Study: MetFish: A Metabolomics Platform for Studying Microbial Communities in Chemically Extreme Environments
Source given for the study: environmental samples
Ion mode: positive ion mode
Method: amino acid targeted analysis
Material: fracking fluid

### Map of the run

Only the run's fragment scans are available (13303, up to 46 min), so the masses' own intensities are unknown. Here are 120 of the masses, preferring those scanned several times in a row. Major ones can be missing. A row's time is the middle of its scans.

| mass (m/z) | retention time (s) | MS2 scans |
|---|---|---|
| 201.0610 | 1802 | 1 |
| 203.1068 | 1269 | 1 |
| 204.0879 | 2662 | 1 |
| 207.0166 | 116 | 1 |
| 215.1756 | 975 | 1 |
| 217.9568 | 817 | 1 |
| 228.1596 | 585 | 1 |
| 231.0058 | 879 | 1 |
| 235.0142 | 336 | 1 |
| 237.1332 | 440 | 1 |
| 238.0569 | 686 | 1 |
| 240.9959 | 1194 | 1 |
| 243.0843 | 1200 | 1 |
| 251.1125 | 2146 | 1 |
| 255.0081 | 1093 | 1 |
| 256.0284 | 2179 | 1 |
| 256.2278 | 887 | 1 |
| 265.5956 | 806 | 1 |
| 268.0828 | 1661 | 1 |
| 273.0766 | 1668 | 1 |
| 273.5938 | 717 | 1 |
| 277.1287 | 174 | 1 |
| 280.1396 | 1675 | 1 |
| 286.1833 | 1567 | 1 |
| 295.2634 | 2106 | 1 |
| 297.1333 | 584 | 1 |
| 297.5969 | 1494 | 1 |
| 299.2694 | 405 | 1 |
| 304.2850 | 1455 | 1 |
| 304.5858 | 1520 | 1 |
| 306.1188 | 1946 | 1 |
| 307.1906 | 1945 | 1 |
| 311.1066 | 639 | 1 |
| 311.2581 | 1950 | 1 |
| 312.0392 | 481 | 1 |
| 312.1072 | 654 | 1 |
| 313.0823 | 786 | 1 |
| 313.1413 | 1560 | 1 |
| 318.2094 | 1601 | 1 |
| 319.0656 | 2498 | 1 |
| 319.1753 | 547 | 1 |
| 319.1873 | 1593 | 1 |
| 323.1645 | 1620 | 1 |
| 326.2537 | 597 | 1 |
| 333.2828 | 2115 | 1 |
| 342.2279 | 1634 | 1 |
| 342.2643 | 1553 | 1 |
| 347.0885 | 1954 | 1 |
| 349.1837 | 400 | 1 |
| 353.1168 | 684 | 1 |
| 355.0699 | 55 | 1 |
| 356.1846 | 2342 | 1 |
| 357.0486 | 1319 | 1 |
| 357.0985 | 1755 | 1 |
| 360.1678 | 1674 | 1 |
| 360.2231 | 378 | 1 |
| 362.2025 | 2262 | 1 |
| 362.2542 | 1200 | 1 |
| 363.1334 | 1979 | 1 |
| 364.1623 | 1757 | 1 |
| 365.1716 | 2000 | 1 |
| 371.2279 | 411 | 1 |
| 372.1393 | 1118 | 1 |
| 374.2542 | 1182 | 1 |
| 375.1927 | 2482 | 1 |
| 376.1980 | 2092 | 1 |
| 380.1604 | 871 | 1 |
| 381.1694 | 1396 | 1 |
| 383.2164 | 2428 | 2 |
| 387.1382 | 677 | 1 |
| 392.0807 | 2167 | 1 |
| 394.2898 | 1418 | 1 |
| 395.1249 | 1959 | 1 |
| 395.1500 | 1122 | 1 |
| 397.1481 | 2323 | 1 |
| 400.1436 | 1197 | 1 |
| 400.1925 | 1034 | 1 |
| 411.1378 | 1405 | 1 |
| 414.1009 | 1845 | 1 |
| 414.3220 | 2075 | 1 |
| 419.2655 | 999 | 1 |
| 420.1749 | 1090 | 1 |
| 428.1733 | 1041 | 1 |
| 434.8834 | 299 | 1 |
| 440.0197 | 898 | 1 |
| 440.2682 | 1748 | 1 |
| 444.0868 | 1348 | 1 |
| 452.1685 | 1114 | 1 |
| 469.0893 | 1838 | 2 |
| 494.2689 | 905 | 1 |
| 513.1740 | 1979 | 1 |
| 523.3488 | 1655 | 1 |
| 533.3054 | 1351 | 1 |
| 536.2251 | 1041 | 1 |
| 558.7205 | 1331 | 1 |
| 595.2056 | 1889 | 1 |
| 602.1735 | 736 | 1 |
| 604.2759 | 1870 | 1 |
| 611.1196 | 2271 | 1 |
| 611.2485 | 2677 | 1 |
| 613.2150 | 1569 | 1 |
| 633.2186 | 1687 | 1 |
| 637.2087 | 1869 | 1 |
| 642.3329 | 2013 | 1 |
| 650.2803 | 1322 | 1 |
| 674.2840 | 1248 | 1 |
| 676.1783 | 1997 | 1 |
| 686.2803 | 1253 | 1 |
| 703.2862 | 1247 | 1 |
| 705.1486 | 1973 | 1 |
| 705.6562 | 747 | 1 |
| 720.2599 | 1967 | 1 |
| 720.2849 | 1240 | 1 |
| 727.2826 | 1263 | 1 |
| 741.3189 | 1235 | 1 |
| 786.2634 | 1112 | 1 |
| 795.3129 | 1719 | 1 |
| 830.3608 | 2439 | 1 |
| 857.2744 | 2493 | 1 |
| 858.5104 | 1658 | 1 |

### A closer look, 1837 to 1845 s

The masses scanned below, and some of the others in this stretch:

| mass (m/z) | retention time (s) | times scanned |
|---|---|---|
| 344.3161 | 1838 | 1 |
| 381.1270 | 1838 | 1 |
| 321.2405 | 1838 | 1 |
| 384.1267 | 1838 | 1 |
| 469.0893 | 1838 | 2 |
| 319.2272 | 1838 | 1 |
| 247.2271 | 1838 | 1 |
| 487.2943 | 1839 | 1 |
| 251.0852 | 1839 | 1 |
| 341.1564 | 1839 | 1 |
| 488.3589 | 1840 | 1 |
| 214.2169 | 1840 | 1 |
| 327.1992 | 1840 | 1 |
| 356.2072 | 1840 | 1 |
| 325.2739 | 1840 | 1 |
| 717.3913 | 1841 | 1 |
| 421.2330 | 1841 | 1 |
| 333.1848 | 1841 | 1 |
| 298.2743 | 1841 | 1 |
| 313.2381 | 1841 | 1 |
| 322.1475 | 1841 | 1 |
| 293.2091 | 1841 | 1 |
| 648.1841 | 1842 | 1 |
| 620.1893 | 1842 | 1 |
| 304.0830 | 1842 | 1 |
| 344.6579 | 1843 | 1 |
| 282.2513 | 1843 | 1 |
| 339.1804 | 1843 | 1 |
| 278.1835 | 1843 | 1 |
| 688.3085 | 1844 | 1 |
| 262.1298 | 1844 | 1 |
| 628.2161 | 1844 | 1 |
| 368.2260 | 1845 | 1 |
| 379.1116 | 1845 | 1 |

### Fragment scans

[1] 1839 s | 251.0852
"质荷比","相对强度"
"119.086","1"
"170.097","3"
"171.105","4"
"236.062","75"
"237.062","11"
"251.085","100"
[M+H]+ of C12H14N2O2S: Dansylamide, CN(C)c1cccc2c(S(N)(=O)=O)cccc12, or an isomer much like it. (p = 0.99). Likely class: Naphthalenes.
Possible structures for C12H14N2O2S [M+H]+ (probability): Dansylamide, CN(C)c1cccc2c(S(N)(=O)=O)cccc12 (48%); not listed (52%)
Peak assignments: 251.085 C12H15N2O2S+ precursor; 236.062 C11H12N2O2S+•

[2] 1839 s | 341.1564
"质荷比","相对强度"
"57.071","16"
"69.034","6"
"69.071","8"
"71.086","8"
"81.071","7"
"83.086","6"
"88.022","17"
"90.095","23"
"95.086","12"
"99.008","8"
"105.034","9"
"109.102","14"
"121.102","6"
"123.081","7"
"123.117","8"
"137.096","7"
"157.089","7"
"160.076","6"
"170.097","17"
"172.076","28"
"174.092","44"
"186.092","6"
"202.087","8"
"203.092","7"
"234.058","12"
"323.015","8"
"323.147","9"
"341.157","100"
Best ion formula, uncertain: C15H26NaO7+. This spectrum alone may not be enough to confirm it.

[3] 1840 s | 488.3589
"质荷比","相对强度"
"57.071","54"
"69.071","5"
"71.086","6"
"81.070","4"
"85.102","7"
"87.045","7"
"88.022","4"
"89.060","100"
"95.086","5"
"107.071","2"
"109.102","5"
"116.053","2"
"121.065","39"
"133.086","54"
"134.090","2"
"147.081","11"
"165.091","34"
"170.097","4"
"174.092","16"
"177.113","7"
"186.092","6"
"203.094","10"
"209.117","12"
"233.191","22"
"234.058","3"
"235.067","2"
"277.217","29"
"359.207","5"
Tentatively CC(C)(C)CC(C)(C)c1ccc(OCCOCCOCCOCCOCCOCCO)cc1 or a related isomer (C26H46O7, [M+NH4]+). (p = 0.52). Likely class: Benzene and substituted derivatives.
Possible structures for C26H46O7 [M+NH4]+ (probability): CC(C)(C)CC(C)(C)c1ccc(OCCOCCOCCOCCOCCOCCO)cc1 (44%); not listed (56%)
Peak assignments: 233.191 C16H25O+; 209.117 C12H17O3+; 186.092 C12H12NO+; 165.091 C10H13O2+; 147.081 C10H11O+; 121.065 C8H9O+; 109.102 C8H13+; 95.086 C7H11+; 87.045 C4H7O2+; 85.102 C6H13+; 81.070 C6H9+; 71.086 C5H11+; 69.071 C5H9+; 57.071 C4H9+

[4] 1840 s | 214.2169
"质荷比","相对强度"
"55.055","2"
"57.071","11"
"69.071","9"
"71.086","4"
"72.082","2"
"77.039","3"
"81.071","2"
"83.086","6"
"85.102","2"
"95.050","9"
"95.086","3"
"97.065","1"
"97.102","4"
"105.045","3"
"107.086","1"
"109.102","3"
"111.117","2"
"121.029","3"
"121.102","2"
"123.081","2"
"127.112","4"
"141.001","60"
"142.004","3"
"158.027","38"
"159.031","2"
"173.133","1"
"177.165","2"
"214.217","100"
Best ion formula, uncertain: C13H28NO+. This spectrum alone may not be enough to confirm it.

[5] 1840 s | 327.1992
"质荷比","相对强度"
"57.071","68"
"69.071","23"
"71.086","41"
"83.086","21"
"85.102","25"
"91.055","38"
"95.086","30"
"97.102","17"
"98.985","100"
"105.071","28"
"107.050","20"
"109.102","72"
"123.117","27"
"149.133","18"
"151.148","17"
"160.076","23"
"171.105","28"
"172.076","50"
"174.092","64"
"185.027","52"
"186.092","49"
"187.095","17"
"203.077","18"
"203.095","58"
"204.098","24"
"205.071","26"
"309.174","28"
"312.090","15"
Best ion formula, uncertain: C18H31O3S+. (p = 0.66).
Possible structures for C18H30O3S [M+H]+ (probability): 2-dodecylbenzenesulfonic acid, CCCCCCCCCCCCc1ccccc1S(=O)(=O)O (23%); Dodecylbenzenesulfonic acid, CCCCCCCCCCCCc1ccc(S(=O)(=O)O)cc1 (5%); not listed (72%)
Peak assignments: 185.027 C8H9O3S+; 151.148 C11H19+; 149.133 C11H17+; 123.117 C9H15+; 109.102 C8H13+; 107.050 C7H7O+; 105.071 C8H9+; 97.102 C7H13+; 95.086 C7H11+; 91.055 C7H7+; 85.102 C6H13+; 83.086 C6H11+; 71.086 C5H11+; 69.071 C5H9+; 57.071 C4H9+

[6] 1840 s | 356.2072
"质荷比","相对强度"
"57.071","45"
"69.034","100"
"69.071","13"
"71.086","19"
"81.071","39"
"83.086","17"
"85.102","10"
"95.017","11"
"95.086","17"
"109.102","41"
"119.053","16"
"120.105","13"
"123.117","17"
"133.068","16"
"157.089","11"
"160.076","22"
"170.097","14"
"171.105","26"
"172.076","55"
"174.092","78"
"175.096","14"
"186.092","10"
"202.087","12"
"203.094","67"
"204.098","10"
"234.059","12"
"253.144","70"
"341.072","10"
Best ion formula, uncertain: C18H30NO6+. (p = 0.69). Likely class: Carboxylic acids and derivatives.
Peak assignments: 253.144 C14H21O4+; 186.092 C12H12NO+; 172.076 C11H10NO+; 160.076 C10H10NO+; 157.089 C11H11N+•; 123.117 C9H15+; 109.102 C8H13+; 95.086 C7H11+; 85.102 C6H13+; 83.086 C6H11+; 81.071 C6H9+; 71.086 C5H11+; 69.071 C5H9+; 69.034 C4H5O+; 57.071 C4H9+

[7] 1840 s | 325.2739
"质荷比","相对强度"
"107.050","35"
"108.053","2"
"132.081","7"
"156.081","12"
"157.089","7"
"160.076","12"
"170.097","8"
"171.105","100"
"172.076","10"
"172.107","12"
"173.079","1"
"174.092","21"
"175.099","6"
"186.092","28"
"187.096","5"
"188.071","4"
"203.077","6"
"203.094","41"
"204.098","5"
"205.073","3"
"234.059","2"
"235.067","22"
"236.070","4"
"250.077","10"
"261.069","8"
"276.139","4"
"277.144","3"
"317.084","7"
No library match. Formula: undetermined. Fragments with one fitting formula: 107.050 C7H7O+.

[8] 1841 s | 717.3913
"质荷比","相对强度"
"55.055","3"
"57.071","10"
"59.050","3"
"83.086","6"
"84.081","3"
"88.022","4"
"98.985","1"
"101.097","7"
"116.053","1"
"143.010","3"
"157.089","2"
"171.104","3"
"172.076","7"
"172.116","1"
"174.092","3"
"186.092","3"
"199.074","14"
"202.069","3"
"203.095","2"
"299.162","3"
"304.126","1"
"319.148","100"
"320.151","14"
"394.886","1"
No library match. Formula: undetermined. Fragments with one fitting formula: 101.097 C6H13O+, 83.086 C6H11+, 57.071 C4H9+.

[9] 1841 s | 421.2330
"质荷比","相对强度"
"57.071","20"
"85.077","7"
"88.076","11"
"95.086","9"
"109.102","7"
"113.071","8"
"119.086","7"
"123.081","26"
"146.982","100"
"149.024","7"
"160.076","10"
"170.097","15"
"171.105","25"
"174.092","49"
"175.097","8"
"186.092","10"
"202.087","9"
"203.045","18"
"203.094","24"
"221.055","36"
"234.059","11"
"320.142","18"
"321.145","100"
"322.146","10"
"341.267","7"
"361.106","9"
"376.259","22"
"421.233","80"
[M+Na]+ of C18H39O7P; best candidate, uncertain: Tri(butoxyethyl)phosphate, CCCCOCCOP(=O)(OCCOCCCC)OCCOCCCC. (p = 0.62). Likely class: Organic phosphoric acids and derivatives.
Possible structures for C18H39O7P [M+Na]+ (probability): Tri(butoxyethyl)phosphate, CCCCOCCOP(=O)(OCCOCCCC)OCCOCCCC (69%); tris[2-(2-methylpropoxy)ethyl] phosphate, CC(C)COCCOP(=O)(OCCOCC(C)C)OCCOCC(C)C (4%); not listed (27%)
Peak assignments: 421.233 C18H39NaO7P+ precursor; 341.267 C18H38NaO4+; 321.145 C12H27NaO6P+; 221.055 C6H15NaO5P+; 203.045 C6H13NaO4P+; 146.982 C2H5NaO4P+; 123.081 C8H11O+; 119.086 C9H11+; 109.102 C8H13+; 95.086 C7H11+; 57.071 C4H9+

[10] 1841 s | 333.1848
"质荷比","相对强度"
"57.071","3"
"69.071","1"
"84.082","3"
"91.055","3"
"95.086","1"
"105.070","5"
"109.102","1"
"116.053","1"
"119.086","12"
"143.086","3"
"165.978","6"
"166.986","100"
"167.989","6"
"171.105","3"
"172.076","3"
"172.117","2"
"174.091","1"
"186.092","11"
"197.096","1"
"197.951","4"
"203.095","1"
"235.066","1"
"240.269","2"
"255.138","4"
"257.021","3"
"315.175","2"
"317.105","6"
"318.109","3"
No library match. Formula: undetermined. Fragments with one fitting formula: 119.086 C9H11+, 105.070 C8H9+.

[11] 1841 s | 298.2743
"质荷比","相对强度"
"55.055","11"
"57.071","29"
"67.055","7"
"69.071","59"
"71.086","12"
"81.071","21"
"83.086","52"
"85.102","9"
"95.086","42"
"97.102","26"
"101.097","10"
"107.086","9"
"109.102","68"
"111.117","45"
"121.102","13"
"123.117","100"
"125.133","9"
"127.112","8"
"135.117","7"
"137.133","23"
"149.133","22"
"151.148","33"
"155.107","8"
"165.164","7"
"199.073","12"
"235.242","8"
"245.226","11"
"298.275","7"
Ion formula C18H36NO2+; adduct and structure open. (p = 1.00).
Peak assignments: 298.275 C18H36NO2+ precursor; 235.242 C17H31+; 165.164 C12H21+; 155.107 C9H15O2+; 151.148 C11H19+; 149.133 C11H17+; 137.133 C10H17+; 135.117 C10H15+; 127.112 C8H15O+; 125.133 C9H17+; 123.117 C9H15+; 121.102 C9H13+; 111.117 C8H15+; 109.102 C8H13+; 107.086 C8H11+; 101.097 C6H13O+; 97.102 C7H13+; 95.086 C7H11+; 85.102 C6H13+; 83.086 C6H11+; 81.071 C6H9+; 71.086 C5H11+; 69.071 C5H9+; 67.055 C5H7+; 57.071 C4H9+; 55.055 C4H7+

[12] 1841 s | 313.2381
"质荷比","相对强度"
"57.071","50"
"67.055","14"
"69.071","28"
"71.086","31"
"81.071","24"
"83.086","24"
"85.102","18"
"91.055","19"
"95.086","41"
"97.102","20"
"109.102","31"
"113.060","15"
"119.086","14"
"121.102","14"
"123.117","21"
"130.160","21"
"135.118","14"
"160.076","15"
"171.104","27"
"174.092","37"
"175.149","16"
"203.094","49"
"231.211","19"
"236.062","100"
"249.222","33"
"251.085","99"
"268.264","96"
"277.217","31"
Best ion formula, uncertain: C18H33O4+. (p = 0.85).
Peak assignments: 277.217 C18H29O2+; 249.222 C17H29O+; 231.211 C17H27+; 135.118 C10H15+; 123.117 C9H15+; 121.102 C9H13+; 119.086 C9H11+; 113.060 C6H9O2+; 109.102 C8H13+; 97.102 C7H13+; 95.086 C7H11+; 91.055 C7H7+; 85.102 C6H13+; 83.086 C6H11+; 81.071 C6H9+; 71.086 C5H11+; 69.071 C5H9+; 67.055 C5H7+; 57.071 C4H9+

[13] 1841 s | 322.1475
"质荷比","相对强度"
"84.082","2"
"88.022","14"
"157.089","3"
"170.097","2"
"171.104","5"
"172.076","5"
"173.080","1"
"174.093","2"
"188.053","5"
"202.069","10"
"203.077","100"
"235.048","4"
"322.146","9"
Best formula C17H23NO3S as [M+H]+; not identified further.
Peak assignments: 322.146 C17H24NO3S+ precursor; 203.077 C12H13NS+•; 202.069 C12H12NS+; 188.053 C11H10NS+; 172.076 C11H10NO+; 88.022 C3H6NS+

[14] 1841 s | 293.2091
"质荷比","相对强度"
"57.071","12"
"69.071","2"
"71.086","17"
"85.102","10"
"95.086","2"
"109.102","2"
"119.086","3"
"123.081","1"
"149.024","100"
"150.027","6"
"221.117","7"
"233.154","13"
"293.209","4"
Ion formula C16H30NaO3+; adduct and structure open. This ion alone may not settle the call.

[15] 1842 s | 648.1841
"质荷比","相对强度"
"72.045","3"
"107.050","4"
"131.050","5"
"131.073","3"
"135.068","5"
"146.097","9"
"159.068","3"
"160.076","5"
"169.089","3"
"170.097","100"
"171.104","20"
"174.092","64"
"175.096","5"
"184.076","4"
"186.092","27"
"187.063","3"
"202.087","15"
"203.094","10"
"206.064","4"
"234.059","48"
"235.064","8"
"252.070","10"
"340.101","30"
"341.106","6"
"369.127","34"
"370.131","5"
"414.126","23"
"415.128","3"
Tentatively N,o-didansyl-tyrosine, CN(C)c1cccc2c(S(=O)(=O)NC(Cc3ccc(OS(=O)(=O)c4cccc5c(N(C)C)cccc45)cc3)C(=O)O)cccc12 or a related isomer (C33H33N3O7S2, [M+H]+). (p = 0.52). Likely class: Carboxylic acids and derivatives.
Possible structures for C33H33N3O7S2 [M+H]+ (probability): N,o-didansyl-tyrosine, CN(C)c1cccc2c(S(=O)(=O)NC(Cc3ccc(OS(=O)(=O)c4cccc5c(N(C)C)cccc45)cc3)C(=O)O)cccc12 (41%); CN(C)c1cccc2c(S(=O)(=O)N(C(Cc3ccc(O)cc3)C(=O)O)S(=O)(=O)c3cccc4c(N(C)C)cccc34)cccc12 (13%); not listed (46%)
Peak assignments: 369.127 C20H21N2O3S+; 252.070 C12H14NO3S+; 234.059 C12H12NO2S+; 203.094 C10H19S2+; 202.087 C12H12NO2+; 186.092 C12H12NO+; 160.076 C10H10NO+; 146.097 C10H12N+; 131.050 C9H7O+

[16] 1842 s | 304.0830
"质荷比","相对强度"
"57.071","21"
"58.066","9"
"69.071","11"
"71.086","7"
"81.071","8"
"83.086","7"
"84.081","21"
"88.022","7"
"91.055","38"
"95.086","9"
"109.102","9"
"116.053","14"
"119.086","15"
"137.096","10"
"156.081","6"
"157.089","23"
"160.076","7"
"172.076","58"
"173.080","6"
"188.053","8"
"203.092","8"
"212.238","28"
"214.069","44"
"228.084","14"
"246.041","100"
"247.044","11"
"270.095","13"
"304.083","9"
Best ion formula, uncertain: C16H18NOS2+. (p = 0.57).
Possible structures for C16H17NOS2 [M+H]+ (probability): CSc1cc(C)n(-c2ccccc2C)c(=S)c1C(C)=O (38%); not listed (62%)
Peak assignments: 304.083 C16H18NOS2+ precursor; 270.095 C16H16NOS+; 246.041 C13H12NS2+; 214.069 C13H12NS+; 188.053 C11H10NS+; 172.076 C11H10NO+; 160.076 C10H10NO+; 157.089 C11H11N+•; 156.081 C11H10N+; 137.096 C9H13O+; 119.086 C9H11+; 116.053 C5H10NS+; 109.102 C8H13+; 95.086 C7H11+; 91.055 C7H7+; 88.022 C3H6NS+; 84.081 C5H10N+; 83.086 C6H11+; 81.071 C6H9+; 71.086 C5H11+; 69.071 C5H9+; 58.066 C3H8N+; 57.071 C4H9+

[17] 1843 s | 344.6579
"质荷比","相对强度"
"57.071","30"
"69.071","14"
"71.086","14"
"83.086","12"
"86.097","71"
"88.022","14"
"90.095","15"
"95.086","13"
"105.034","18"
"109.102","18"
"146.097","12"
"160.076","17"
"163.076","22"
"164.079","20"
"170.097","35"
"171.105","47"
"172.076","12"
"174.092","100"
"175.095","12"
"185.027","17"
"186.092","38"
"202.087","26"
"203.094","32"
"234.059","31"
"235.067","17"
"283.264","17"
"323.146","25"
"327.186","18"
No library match. Formula: undetermined. Fragments with one fitting formula: 109.102 C8H13+, 95.086 C7H11+, 86.097 C5H12N+, 83.086 C6H11+, 71.086 C5H11+, 69.071 C5H9+, 57.071 C4H9+.

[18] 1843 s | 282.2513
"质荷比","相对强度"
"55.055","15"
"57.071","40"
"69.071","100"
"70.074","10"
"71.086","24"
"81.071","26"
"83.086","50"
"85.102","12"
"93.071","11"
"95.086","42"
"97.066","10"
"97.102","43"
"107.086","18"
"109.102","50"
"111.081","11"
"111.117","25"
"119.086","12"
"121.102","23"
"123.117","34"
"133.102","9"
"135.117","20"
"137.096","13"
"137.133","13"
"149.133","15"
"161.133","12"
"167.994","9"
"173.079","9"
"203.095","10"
Ion formula C18H33O2+; adduct and structure open. (p = 0.92) Likely class: Fatty Acyls. What was isolated is the M+1 isotope of that ion.

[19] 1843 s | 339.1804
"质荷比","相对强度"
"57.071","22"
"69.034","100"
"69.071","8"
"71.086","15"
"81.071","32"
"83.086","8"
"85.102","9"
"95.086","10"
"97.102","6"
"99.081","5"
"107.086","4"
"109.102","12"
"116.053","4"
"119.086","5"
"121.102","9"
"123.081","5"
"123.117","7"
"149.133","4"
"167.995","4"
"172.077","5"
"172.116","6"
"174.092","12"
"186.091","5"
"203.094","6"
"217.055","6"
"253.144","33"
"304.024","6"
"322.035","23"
[M+H]+ of C18H26O6; best candidate, uncertain: Trimethylolpropane trimethacrylate, C=C(C)C(=O)OCC(CC)(COC(=O)C(=C)C)COC(=O)C(=C)C. (p = 0.64).
Possible structures for C18H26O6 [M+H]+ (probability): Trimethylolpropane trimethacrylate, C=C(C)C(=O)OCC(CC)(COC(=O)C(=C)C)COC(=O)C(=C)C (64%); 2,2-bis[[(E)-but-2-enoyl]oxymethyl]butyl (E)-but-2-enoate, CC=CC(=O)OCC(CC)(COC(=O)C=CC)COC(=O)C=CC (14%); 1,1-bis(2-methylprop-2-enoyloxy)hexyl 2-methylprop-2-enoate, C=C(C)C(=O)OC(CCCCC)(OC(=O)C(=C)C)OC(=O)C(=C)C (4%); C=C(C)C(=O)OCC(OC(=O)C(=C)C)(OC(=O)C(=C)C)C(C)(C)C (4%); C=C(C)C(=O)OCC(CCC)(COC(=O)C(=C)C)OC(=O)C(=C)C (3%); not listed (11%)
Peak assignments: 149.133 C11H17+; 123.117 C9H15+; 123.081 C8H11O+; 121.102 C9H13+; 119.086 C9H11+; 109.102 C8H13+; 107.086 C8H11+; 99.081 C6H11O+; 97.102 C7H13+; 95.086 C7H11+; 85.102 C6H13+; 83.086 C6H11+; 81.071 C6H9+; 71.086 C5H11+; 69.071 C5H9+; 69.034 C4H5O+; 57.071 C4H9+

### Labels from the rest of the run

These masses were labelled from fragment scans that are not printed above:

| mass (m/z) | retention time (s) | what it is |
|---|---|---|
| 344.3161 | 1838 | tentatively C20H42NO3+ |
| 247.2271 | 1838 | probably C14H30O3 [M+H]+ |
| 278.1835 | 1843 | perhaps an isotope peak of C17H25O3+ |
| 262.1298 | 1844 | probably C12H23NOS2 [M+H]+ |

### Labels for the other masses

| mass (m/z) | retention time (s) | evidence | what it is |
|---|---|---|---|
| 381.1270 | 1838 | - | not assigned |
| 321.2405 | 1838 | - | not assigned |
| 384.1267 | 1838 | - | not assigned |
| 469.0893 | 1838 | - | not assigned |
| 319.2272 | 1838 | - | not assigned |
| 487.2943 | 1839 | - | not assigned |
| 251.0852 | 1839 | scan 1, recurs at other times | Dansylamide or an isomer, C12H14N2O2S [M+H]+ (perhaps background, or a peak's tail) |
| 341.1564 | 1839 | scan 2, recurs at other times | tentatively C15H26NaO7+ (perhaps background, or a peak's tail) |
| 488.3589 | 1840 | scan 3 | tentatively CC(C)(C)CC(C)(C)c1ccc(OCCOCCOCCOCCOCCOCCO)cc1 or an isomer, C26H46O7 [M+NH4]+, usually a lab contaminant |
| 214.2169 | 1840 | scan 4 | tentatively C13H28NO+ |
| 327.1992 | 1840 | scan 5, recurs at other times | tentatively C18H31O3S+ (perhaps background, or a peak's tail) |
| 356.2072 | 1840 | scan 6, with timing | probably [M+NH4]+ of the molecule that gives 339.1804 (tentatively Trimethylolpropane trimethacrylate), usually a lab contaminant |
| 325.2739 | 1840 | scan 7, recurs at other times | not assigned (perhaps background, or a peak's tail) |
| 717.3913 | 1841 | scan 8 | not assigned |
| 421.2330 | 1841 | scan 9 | tentatively Tri(butoxyethyl)phosphate, C18H39O7P [M+Na]+, usually a lab contaminant |
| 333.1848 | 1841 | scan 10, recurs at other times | not assigned (perhaps background, or a peak's tail) |
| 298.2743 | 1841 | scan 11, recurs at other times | C18H36NO2+ (perhaps background, or a peak's tail) |
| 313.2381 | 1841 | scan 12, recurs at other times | tentatively C18H33O4+ (perhaps background, or a peak's tail) |
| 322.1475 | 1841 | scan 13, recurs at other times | probably C17H23NO3S [M+H]+ (perhaps background, or a peak's tail) |
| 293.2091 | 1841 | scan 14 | probably C16H30NaO3+ |
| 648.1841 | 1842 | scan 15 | tentatively N,o-didansyl-tyrosine or an isomer, C33H33N3O7S2 [M+H]+ |
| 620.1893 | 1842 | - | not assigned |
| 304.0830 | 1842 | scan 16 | tentatively C16H18NOS2+ |
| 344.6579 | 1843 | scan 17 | not assigned |
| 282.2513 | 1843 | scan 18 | perhaps an isotope peak of C18H33O2+ |
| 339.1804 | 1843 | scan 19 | tentatively Trimethylolpropane trimethacrylate, C18H26O6 [M+H]+, usually a lab contaminant |
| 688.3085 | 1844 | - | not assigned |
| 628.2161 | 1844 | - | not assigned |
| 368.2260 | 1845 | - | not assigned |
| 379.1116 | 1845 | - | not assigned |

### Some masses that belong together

- At 1843 s, 2 masses probably come from one molecule, tentatively Trimethylolpropane trimethacrylate (C18H26O6), usually a lab contaminant: 339.1804 [M+H]+ and 356.2072 [M+NH4]+.